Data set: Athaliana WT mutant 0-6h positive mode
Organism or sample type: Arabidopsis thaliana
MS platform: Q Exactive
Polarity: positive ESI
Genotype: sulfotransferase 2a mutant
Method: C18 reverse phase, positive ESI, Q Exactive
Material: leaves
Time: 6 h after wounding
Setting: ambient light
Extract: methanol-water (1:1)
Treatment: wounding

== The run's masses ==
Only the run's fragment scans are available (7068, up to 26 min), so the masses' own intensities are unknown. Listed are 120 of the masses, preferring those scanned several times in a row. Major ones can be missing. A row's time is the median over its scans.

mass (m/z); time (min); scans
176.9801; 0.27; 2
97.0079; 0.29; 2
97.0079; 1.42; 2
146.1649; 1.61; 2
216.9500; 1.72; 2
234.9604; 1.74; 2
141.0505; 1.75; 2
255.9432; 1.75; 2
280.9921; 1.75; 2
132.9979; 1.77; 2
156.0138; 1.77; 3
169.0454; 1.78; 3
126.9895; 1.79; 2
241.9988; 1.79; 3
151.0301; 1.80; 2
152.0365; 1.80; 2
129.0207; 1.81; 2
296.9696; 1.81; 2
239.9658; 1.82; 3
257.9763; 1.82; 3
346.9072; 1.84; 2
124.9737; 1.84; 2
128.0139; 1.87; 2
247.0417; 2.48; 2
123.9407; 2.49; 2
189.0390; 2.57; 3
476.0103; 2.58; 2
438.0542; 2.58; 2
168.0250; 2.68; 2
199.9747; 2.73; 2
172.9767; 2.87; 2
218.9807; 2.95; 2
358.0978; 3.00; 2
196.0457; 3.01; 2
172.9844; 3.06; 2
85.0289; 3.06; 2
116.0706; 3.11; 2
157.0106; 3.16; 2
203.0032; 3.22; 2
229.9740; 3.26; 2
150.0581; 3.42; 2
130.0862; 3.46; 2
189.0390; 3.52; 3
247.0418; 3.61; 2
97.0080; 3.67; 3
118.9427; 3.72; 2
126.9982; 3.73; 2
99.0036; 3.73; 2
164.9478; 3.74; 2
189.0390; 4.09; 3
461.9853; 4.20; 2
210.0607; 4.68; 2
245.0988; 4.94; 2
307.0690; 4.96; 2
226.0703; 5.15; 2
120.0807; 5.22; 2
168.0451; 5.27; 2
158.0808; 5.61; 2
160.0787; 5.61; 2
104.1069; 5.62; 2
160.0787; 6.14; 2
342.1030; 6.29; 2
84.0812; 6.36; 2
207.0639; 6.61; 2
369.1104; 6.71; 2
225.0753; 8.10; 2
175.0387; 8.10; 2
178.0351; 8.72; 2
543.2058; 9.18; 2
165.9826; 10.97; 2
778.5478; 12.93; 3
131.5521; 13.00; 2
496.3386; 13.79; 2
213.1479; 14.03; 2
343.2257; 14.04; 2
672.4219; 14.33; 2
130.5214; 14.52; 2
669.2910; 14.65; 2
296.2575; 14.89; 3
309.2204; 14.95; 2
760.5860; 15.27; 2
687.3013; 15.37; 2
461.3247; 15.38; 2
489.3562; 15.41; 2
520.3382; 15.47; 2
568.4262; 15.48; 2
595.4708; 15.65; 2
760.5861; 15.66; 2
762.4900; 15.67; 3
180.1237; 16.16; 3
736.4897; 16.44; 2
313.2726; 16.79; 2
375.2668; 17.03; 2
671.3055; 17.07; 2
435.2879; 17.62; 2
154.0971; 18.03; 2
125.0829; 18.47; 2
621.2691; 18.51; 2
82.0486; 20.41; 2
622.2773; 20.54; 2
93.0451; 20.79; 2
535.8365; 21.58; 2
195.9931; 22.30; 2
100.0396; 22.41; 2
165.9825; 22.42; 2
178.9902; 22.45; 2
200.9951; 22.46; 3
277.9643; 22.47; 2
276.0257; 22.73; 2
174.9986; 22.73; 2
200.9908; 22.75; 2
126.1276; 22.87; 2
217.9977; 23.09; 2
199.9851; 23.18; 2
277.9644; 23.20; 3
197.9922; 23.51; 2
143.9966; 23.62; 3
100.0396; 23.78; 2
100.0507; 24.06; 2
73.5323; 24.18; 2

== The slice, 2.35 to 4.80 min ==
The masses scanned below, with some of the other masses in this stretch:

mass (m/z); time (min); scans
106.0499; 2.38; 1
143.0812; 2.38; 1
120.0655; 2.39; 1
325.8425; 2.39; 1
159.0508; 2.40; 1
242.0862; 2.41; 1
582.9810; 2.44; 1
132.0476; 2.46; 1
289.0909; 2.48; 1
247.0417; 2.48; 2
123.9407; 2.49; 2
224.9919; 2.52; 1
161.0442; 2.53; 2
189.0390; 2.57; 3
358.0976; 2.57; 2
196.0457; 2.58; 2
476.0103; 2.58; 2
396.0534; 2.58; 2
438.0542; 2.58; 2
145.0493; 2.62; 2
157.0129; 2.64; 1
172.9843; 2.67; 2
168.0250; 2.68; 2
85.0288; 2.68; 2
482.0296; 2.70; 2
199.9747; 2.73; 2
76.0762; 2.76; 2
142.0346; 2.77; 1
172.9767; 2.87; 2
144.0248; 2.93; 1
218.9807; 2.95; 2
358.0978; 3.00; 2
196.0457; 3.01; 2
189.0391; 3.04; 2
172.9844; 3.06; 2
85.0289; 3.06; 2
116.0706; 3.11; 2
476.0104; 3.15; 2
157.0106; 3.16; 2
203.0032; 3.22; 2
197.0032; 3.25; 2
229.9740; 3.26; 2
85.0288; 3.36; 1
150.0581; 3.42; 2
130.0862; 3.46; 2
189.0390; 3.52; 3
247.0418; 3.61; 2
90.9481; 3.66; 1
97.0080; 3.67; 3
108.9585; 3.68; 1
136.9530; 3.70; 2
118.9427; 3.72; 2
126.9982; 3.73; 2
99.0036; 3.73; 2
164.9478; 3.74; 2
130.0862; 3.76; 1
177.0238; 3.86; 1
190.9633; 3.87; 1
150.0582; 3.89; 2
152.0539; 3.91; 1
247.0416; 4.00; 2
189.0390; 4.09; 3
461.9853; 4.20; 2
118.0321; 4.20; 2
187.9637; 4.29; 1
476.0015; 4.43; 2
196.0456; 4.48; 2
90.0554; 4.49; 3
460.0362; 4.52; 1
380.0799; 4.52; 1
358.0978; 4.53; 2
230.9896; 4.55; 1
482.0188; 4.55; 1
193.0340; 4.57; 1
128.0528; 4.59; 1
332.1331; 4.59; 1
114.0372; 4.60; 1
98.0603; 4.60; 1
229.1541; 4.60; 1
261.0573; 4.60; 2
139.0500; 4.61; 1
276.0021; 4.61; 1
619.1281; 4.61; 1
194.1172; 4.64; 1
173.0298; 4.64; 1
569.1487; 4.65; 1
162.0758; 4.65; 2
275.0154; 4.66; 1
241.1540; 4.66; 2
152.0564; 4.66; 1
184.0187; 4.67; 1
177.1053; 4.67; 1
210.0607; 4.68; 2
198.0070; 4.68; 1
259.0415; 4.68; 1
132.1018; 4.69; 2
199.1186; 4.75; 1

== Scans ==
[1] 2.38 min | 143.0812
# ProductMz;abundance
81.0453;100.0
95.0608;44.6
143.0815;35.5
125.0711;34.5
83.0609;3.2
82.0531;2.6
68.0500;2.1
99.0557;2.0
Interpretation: Likely formula C6H10N2O2 ([M+H]+, ion C6H11N2O2+). (p = 0.98).
Fragment ions:
  81.0453 C4H5N2+ (C2H6O2 lost)
  95.0608 C5H7N2+ (CH4O2 lost)
  125.0711 C6H9N2O+ (H2O lost)
  143.0815 C6H11N2O2+ precursor

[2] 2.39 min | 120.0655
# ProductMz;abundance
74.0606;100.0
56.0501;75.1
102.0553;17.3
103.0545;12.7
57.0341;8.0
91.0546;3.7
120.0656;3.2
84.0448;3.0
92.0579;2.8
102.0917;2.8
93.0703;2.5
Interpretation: Likely formula C4H9NO3 ([M+H]+, ion C4H10NO3+). (p = 0.99).
Fragment ions:
  56.0501 C3H6N+ (CH2O2 + H2O lost)
  57.0341 C3H5O+ (CH5NO2 lost)
  74.0606 C3H8NO+ (CH2O2 lost)
  102.0553 C4H8NO2+ (H2O lost)
  120.0656 C4H10NO3+ precursor
Chance of each structure for C4H9NO3 [M+H]+:
  threonine, CC(O)C(N)C(=O)O: 0.11
  not listed: 0.89

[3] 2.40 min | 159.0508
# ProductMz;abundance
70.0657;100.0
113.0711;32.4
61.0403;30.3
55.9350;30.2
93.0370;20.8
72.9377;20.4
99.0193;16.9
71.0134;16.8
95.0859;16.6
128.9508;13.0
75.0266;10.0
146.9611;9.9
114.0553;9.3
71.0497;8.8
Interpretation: Ion formula C4H7N4O3+; adduct and structure open. Much of the strong signal is not assigned to this ion.

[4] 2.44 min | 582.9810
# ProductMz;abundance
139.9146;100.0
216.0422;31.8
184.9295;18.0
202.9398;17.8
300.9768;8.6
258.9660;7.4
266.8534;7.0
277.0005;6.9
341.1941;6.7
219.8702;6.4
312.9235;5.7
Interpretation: Likely inorganic or metal-containing ion. (p = 0.65)

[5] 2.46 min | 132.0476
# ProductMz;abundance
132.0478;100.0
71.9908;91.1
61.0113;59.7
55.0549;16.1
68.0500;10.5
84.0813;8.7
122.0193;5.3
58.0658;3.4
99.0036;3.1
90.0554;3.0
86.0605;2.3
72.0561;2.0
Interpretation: Tentative composition C5H10NOS+. May be an in-source fragment. (p = 0.82).
Fragment ions:
  55.0549 C4H7+ (CH3NOS lost)
  61.0113 C2H5S+ (C3H5NO lost)
  68.0500 C4H6N+ (CH4OS lost)
  71.9908 C2H2NS+ (C3H8O lost)
  84.0813 C5H10N+ (OS lost)
  132.0478 C5H10NOS+ precursor

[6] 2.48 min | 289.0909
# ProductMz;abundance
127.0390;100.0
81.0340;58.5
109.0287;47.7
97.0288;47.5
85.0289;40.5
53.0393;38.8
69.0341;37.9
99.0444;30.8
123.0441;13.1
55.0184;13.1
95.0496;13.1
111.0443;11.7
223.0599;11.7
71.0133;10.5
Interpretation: Ion formula C12H17O8+; adduct and structure open. (p = 1.00).
Fragment ions:
  53.0393 C4H5+
  55.0184 C3H3O+
  69.0341 C4H5O+
  71.0133 C3H3O2+
  81.0340 C5H5O+
  85.0289 C4H5O2+
  95.0496 C6H7O+
  97.0288 C5H5O2+
  99.0444 C5H7O2+
  109.0287 C6H5O2+
  111.0443 C6H7O2+
  123.0441 C7H7O2+
  127.0390 C6H7O3+
  223.0599 C11H11O5+

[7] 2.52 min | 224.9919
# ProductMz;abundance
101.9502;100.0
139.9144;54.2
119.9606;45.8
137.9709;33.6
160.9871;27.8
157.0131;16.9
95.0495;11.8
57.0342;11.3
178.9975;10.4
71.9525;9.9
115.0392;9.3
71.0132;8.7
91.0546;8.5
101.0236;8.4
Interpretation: Low-mass fragments fit 71.0132 C3H3O2+. Formula: undetermined. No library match.

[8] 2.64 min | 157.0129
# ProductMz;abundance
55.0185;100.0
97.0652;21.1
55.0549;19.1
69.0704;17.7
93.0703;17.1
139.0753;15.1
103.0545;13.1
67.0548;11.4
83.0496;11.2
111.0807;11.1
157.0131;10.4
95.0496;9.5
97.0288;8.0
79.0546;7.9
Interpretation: Ion formula C6H5O5+; adduct and structure open. May be an in-source fragment.

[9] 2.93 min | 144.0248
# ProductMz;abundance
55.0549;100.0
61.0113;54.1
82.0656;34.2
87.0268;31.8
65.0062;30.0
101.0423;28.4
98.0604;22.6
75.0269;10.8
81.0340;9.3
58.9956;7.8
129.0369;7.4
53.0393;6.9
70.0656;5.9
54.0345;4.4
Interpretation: Low-mass fragments fit 81.0340 C5H5O+, 53.0393 C4H5+. Formula: undetermined. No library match.

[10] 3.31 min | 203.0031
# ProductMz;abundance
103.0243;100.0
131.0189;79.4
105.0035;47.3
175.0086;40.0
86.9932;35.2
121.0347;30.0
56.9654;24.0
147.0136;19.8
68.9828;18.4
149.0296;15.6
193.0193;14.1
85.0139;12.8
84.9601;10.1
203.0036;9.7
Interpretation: Precursor loses CO to 175.0086. Formula: undetermined. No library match.

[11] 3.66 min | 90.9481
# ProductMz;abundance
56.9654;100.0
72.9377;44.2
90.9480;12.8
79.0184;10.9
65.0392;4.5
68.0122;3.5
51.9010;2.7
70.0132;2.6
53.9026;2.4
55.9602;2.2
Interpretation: Precursor loses H2O to 72.9377. Formula: undetermined. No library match.

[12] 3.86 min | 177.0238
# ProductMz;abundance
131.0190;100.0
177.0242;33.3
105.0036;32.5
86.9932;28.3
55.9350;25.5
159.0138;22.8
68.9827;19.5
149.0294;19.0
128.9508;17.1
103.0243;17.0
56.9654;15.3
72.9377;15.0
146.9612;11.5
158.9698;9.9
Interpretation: Precursor loses H2O to 159.0138, CO to 149.0294, CH2O2 to 131.0190, C2H2O3 to 103.0243. Formula: undetermined. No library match.

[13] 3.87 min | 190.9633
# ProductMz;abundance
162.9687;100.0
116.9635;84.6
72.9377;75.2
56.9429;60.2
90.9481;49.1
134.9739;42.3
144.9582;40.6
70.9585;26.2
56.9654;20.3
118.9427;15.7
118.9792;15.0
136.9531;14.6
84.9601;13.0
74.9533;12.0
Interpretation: Likely inorganic or metal-containing ion. (p = 0.80)

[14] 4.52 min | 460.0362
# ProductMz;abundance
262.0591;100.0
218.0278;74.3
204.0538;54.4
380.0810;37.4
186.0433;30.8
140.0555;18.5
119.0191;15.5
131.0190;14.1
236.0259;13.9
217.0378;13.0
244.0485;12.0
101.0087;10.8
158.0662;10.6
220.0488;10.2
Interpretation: [M+Na]+ of C12H23NO10S3; probably Glucoraphanin, C[S+]([O-])CCCCC(=NOS(=O)(=O)O)SC1OC(CO)C(O)C(O)C1O or a near isomer. (p = 0.75).
Fragment ions:
  140.0555 C3H10NO5+
  186.0433 C4H12NO5S+
  217.0378 C5H13O7S+
  244.0485 C6H14NO7S+
  262.0591 C6H16NO8S+
  380.0810 C12H23NNaO7S2+ (SO3 lost)
Chance of each structure for C12H23NO10S3 [M+Na]+:
  Glucoraphanin, C[S+]([O-])CCCCC(=NOS(=O)(=O)O)SC1OC(CO)C(O)C(O)C1O: 0.39
  not listed: 0.61

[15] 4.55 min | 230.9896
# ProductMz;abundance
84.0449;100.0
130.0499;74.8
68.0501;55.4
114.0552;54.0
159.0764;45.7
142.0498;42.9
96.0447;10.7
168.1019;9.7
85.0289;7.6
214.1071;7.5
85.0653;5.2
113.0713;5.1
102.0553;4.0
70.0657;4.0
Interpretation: Tentative composition C6H8KO7+. Another ion of the same compound would help confirm this. Much of the strong signal is not assigned to this ion.

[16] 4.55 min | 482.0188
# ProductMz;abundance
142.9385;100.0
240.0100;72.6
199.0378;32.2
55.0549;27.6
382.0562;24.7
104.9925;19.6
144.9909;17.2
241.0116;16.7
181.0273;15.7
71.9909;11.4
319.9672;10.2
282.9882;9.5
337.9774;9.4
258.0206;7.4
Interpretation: Comes out with scan 14, and the two masses fit one molecule, C12H23NO10S3, as [M+Na]+ there and [M+2Na-H]+ here. Without that clue: Precursor loses C6H10O5 to 319.9672. Low-mass fragments fit 55.0549 C4H7+. Formula: undetermined. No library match.

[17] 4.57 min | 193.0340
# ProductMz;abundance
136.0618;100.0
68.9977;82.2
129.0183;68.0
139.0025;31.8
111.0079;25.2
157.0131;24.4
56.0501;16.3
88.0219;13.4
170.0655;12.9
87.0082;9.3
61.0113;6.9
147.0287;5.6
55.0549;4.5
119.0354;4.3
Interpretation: Ion formula C6H9O7+; adduct and structure open. (p = 1.00).
Fragment ions:
  68.9977 C3HO2+
  87.0082 C3H3O3+
  111.0079 C5H3O3+
  129.0183 C5H5O4+ (CH2O2 + H2O lost)
  147.0287 C5H7O5+ (CH2O2 lost)
  157.0131 C6H5O5+ (2 H2O lost)

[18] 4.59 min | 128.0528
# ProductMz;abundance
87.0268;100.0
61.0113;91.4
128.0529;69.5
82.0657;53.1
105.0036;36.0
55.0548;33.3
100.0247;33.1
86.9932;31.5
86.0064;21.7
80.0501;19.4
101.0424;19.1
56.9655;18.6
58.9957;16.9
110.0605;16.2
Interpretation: Tentative composition C6H10NS+. (p = 0.56).
Fragment ions:
  55.0548 C4H7+ (C2H3NS lost)
  58.9957 C2H3S+ (C4H7N lost)
  61.0113 C2H5S+ (C4H5N lost)
  80.0501 C5H6N+ (CH4S lost)
  82.0657 C5H8N+ (CH2S lost)
  86.0064 C3H4NS+ (C3H6 lost)
  87.0268 C4H7S+ (C2H3N lost)
  101.0424 C5H9S+ (HCN lost)
  128.0529 C6H10NS+ precursor

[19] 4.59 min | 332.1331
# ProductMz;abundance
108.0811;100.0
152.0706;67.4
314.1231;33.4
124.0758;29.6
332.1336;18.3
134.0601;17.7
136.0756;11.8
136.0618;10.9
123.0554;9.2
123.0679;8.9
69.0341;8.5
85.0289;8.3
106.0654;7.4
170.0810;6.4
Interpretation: [M+H]+ of C14H21NO8; a weak lead is Pyridoxine + O-Hex, Cc1ncc(COC2OC(CO)C(O)C(O)C2O)c(CO)c1O or something close to it. (p = 0.67). Class: Pyridines and derivatives.
Fragment ions:
  69.0341 C4H5O+
  85.0289 C4H5O2+
  106.0654 C7H8N+
  108.0811 C7H10N+
  124.0758 C7H10NO+
  134.0601 C8H8NO+
  136.0756 C8H10NO+
  152.0706 C8H10NO2+
  170.0810 C8H12NO3+
  314.1231 C14H20NO7+ (H2O lost)
  332.1336 C14H22NO8+ precursor
Chance of each structure for C14H21NO8 [M+H]+:
  Pyridoxine + O-Hex, Cc1ncc(COC2OC(CO)C(O)C(O)C2O)c(CO)c1O: 0.17
  Cc1ncc(COCC2OC(O)C(O)C(O)C2O)c(CO)c1O: 0.06
  Cc1ncc(COC2(CO)OC(CO)C(O)C2O)c(CO)c1O: 0.04
  not listed: 0.73

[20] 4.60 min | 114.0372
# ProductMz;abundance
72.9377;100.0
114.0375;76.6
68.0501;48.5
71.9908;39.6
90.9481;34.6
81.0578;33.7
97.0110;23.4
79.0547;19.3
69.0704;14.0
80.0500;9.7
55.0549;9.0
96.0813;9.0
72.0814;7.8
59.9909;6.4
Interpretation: Likely formula C5H7NS ([M+H]+, ion C5H8NS+).

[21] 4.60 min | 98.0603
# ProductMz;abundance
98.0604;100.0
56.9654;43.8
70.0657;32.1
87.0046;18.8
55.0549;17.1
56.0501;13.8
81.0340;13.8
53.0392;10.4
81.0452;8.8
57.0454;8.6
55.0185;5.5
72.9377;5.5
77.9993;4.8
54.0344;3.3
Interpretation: Tentative composition C5H8NO+. A better scan would help confirm this. (p = 0.87).
Fragment ions:
  53.0392 C4H5+ (CH3NO lost)
  54.0344 C3H4N+ (C2H4O lost)
  55.0185 C3H3O+ (C2H5N lost)
  55.0549 C4H7+ (HNCO lost)
  56.0501 C3H6N+ (C2H2O lost)
  70.0657 C4H8N+ (CO lost)
  81.0340 C5H5O+ (NH3 lost)
  98.0604 C5H8NO+ precursor
Chance of each structure for C5H7NO [M+H]+:
  3,5-dimethyl-1,2-oxazole, Cc1cc(C)on1: 0.10
  2,5-Dimethyloxazole, Cc1cnc(C)o1: 0.04
  2,4-Dimethyloxazole, Cc1coc(C)n1: 0.03
  not listed: 0.83

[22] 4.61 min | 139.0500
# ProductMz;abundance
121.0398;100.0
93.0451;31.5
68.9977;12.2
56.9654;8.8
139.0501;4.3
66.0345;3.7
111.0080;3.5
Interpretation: Tentatively Urocanic acid, O=C(O)C=Cc1cnc[nH]1 (C6H6N2O2, [M+H]+). (p = 0.54).
Fragment ions:
  68.9977 C3HO2+ (C3H6N2 lost)
  93.0451 C5H5N2+ (CH2O2 lost)
  121.0398 C6H5N2O+ (H2O lost)
  139.0501 C6H7N2O2+ precursor
Chance of each structure for C6H6N2O2 [M+H]+:
  Urocanic acid, O=C(O)C=Cc1cnc[nH]1: 0.54
  2-(1H-pyrimidin-6-ylidene)acetic acid, O=C(O)C=C1C=CN=CN1: 0.08
  not listed: 0.38

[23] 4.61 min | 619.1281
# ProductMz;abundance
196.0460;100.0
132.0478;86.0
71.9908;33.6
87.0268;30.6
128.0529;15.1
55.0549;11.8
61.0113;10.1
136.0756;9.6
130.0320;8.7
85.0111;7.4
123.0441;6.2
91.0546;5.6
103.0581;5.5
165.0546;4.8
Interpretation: Low-mass fragments fit 91.0546 C7H7+, 55.0549 C4H7+. Formula: undetermined. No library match.

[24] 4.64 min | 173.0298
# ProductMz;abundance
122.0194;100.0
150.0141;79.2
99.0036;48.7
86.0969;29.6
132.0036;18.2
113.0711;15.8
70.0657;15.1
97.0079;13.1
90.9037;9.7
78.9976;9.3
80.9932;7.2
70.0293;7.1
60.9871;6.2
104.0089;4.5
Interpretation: Formula: undetermined. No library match.

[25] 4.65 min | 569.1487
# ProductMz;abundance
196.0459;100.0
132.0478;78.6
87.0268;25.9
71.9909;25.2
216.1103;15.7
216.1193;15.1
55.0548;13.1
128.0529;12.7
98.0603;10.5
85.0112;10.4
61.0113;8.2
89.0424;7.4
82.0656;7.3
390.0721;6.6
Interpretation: Low-mass fragments fit 98.0603 C5H8NO+, 82.0656 C5H8N+, 55.0548 C4H7+. Formula: undetermined. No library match.

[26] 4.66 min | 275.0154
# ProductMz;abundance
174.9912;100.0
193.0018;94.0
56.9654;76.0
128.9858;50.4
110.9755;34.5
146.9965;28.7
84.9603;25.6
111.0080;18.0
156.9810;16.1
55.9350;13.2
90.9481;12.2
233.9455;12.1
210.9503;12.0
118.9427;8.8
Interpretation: Probably not a sample metabolite as such: calcium adduct ion, CaC4H13NO10+. (p = 0.53)

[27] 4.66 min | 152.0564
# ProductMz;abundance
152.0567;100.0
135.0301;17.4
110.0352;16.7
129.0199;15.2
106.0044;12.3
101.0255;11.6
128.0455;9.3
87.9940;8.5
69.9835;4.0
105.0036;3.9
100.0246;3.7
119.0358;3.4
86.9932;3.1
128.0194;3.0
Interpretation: Ion formula C5H6N5O+; adduct and structure open.

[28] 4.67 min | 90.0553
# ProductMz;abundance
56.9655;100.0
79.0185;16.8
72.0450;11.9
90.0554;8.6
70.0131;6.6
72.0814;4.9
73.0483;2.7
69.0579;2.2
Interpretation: Likely formula C3H7NO2 ([M+H]+, ion C3H8NO2+). Much of the strong signal is not assigned to this ion.

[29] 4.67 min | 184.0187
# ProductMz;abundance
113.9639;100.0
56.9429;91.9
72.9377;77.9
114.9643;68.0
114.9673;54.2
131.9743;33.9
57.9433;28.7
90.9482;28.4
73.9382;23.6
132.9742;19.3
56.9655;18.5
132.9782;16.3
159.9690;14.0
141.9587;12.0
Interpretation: Tentative composition C6H11KNOS+. Another ion of the same compound would help confirm this. Much of the strong signal is not assigned to this ion.

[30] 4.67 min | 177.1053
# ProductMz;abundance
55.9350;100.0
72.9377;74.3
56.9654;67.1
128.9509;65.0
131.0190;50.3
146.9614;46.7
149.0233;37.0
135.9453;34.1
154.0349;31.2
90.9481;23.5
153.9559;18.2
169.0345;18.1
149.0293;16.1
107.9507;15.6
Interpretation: Tentative composition C7H17N2OS+. Another ion of the same compound would help confirm this. Much of the strong signal is not assigned to this ion.

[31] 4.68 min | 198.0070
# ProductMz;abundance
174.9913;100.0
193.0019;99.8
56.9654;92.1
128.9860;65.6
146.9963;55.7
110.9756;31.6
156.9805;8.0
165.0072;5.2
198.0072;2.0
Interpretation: Probably not a sample metabolite as such: calcium adduct ion, CaC6H8NO4+. (p = 0.94)

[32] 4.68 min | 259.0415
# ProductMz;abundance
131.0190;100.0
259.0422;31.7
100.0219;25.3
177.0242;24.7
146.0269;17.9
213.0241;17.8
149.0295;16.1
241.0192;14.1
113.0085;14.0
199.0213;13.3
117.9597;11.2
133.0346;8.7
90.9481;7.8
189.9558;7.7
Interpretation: Likely formula C8H12O8 ([M+Na]+, ion C8H12NaO8+).

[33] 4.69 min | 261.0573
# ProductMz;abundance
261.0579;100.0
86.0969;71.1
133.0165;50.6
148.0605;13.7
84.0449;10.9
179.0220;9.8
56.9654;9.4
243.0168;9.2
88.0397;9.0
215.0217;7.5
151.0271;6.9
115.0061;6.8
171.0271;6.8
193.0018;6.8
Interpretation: Probably not a sample metabolite as such: calcium adduct ion, CaC8H17N2O3S+. (p = 0.52)

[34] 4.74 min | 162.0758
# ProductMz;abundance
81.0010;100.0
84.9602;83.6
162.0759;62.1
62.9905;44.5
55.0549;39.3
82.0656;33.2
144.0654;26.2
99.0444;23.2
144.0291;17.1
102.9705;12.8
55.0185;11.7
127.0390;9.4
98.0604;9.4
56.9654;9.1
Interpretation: Likely formula C6H11NO4 ([M+H]+, ion C6H12NO4+). Much of the strong signal is not assigned to this ion.

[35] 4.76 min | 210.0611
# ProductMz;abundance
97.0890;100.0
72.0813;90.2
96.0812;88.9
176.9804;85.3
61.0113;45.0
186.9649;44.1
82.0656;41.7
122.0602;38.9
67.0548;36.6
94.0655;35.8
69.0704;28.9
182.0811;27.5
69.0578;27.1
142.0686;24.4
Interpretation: Tentative composition C6H12NO7+. A better scan would help confirm this.

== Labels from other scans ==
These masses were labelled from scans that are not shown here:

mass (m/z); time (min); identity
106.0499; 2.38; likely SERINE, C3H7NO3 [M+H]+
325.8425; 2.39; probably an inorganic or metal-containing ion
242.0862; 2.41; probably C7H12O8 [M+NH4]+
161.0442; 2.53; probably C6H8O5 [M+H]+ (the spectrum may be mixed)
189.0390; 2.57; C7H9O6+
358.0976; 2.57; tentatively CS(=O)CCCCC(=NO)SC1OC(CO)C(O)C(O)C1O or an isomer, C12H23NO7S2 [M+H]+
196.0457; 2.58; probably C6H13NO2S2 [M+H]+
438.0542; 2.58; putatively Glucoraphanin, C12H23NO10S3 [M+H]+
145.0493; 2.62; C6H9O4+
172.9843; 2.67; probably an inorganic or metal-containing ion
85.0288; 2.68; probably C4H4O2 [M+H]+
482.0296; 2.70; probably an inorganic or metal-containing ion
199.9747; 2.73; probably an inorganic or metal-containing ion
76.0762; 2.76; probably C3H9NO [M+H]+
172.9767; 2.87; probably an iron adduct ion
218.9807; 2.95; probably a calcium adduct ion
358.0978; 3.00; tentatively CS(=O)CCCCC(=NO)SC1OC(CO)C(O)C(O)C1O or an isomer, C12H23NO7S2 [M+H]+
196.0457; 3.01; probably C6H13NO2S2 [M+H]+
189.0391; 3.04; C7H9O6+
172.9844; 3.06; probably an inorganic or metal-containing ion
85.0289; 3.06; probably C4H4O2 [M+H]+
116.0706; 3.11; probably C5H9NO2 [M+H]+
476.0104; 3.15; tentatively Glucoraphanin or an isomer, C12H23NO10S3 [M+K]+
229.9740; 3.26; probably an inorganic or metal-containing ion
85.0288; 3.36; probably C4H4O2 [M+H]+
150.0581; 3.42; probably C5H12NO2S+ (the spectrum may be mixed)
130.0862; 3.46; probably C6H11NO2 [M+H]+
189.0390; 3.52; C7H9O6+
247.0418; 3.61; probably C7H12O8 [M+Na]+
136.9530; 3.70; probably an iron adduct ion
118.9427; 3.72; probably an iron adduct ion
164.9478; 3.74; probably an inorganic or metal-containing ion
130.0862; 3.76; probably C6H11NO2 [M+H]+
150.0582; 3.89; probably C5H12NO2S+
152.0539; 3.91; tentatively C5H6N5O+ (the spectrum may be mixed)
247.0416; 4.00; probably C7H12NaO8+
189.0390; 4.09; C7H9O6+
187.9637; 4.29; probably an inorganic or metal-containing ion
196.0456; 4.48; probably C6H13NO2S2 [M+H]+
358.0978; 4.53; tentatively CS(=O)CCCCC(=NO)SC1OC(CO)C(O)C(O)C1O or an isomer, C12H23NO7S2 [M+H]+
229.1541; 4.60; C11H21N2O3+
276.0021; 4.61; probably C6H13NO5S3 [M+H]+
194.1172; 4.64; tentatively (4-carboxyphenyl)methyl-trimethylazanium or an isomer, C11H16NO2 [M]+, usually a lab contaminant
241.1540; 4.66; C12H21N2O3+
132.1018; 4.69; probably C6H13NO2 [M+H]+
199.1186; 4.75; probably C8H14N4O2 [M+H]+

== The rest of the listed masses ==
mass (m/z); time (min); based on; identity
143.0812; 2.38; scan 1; probably C6H10N2O2 [M+H]+
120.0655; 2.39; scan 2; probably C4H9NO3 [M+H]+
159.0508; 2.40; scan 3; probably C4H7N4O3+ (the spectrum may be mixed)
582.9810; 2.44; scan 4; probably an inorganic or metal-containing ion
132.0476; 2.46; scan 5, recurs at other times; tentatively C5H10NOS+ (perhaps background, or a peak's tail)
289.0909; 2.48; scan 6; C12H17O8+
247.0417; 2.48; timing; probably [M+Na]+ of the molecule that gives 242.0862 (C7H12O8)
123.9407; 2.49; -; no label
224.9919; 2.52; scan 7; no label
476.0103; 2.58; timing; probably [M+K]+ of the molecule that gives 438.0542 (putatively Glucoraphanin)
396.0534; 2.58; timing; probably [M+K]+ of the molecule that gives 358.0976 (tentatively CS(=O)CCCCC(=NO)SC1OC(CO)C(O)C(O)C1O or an isomer)
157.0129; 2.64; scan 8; probably C6H5O5+
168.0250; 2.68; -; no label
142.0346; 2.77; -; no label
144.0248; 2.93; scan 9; no label
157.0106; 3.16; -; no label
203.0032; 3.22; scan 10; no label
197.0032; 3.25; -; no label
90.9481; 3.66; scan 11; no label
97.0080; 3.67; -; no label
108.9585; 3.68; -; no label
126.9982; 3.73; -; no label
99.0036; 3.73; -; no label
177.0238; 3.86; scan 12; no label
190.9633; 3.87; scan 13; probably an inorganic or metal-containing ion
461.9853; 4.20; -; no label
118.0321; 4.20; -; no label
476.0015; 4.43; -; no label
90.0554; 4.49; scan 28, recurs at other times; probably C3H7NO2 [M+H]+ (the spectrum may be mixed) (perhaps background, or a peak's tail)
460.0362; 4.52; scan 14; likely Glucoraphanin or an isomer, C12H23NO10S3 [M+Na]+
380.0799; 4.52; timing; probably [M+Na]+ of the molecule that gives 358.0978 (tentatively CS(=O)CCCCC(=NO)SC1OC(CO)C(O)C(O)C1O or an isomer)
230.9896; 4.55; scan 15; tentatively C6H8KO7+ (the spectrum may be mixed)
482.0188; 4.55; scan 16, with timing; probably [M+2Na-H]+ of the molecule that gives 460.0362 (likely Glucoraphanin or an isomer)
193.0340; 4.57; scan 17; C6H9O7+
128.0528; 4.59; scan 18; tentatively C6H10NS+
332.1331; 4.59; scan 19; tentatively Pyridoxine + O-Hex or an isomer, C14H21NO8 [M+H]+
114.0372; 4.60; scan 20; probably C5H7NS [M+H]+
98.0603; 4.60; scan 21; tentatively C5H8NO+
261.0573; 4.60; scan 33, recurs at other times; probably a calcium adduct ion (perhaps background, or a peak's tail)
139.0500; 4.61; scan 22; tentatively Urocanic acid, C6H6N2O2 [M+H]+
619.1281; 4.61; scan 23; no label
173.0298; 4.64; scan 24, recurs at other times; no label (perhaps background, or a peak's tail)
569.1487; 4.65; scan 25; no label
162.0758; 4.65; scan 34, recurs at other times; probably C6H11NO4 [M+H]+ (the spectrum may be mixed) (perhaps background, or a peak's tail)
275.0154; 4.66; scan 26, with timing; probably [M+K]+ of the molecule that gives 259.0415 (C8H12O8)
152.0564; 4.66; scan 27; probably C5H6N5O+
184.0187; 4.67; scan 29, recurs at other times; tentatively C6H11KNOS+ (the spectrum may be mixed) (perhaps background, or a peak's tail)
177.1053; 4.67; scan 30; tentatively C7H17N2OS+ (the spectrum may be mixed)
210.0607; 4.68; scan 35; tentatively C6H12NO7+
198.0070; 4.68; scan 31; probably a calcium adduct ion
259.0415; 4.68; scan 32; probably C8H12O8 [M+Na]+

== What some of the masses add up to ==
- At 2.41 min, 2 masses probably come from one molecule, C7H12O8: 242.0862 [M+NH4]+ and 247.0417 [M+Na]+.
- At 2.57 min, 2 masses probably come from one molecule, tentatively CS(=O)CCCCC(=NO)SC1OC(CO)C(O)C(O)C1O or an isomer (C12H23NO7S2): 358.0976 [M+H]+ and 396.0534 [M+K]+.
- At 2.58 min, 2 masses probably come from one molecule, putatively Glucoraphanin (C12H23NO10S3): 438.0542 [M+H]+ and 476.0103 [M+K]+.
- At 4.52 min, 2 masses probably come from one molecule, likely Glucoraphanin or an isomer (C12H23NO10S3): 460.0362 [M+Na]+ and 482.0188 [M+2Na-H]+.
- At 4.53 min, 2 masses probably come from one molecule, tentatively CS(=O)CCCCC(=NO)SC1OC(CO)C(O)C(O)C1O or an isomer (C12H23NO7S2): 358.0978 [M+H]+ and 380.0799 [M+Na]+.
- At 4.68 min, 2 masses probably come from one molecule, C8H12O8: 259.0415 [M+Na]+ and 275.0154 [M+K]+.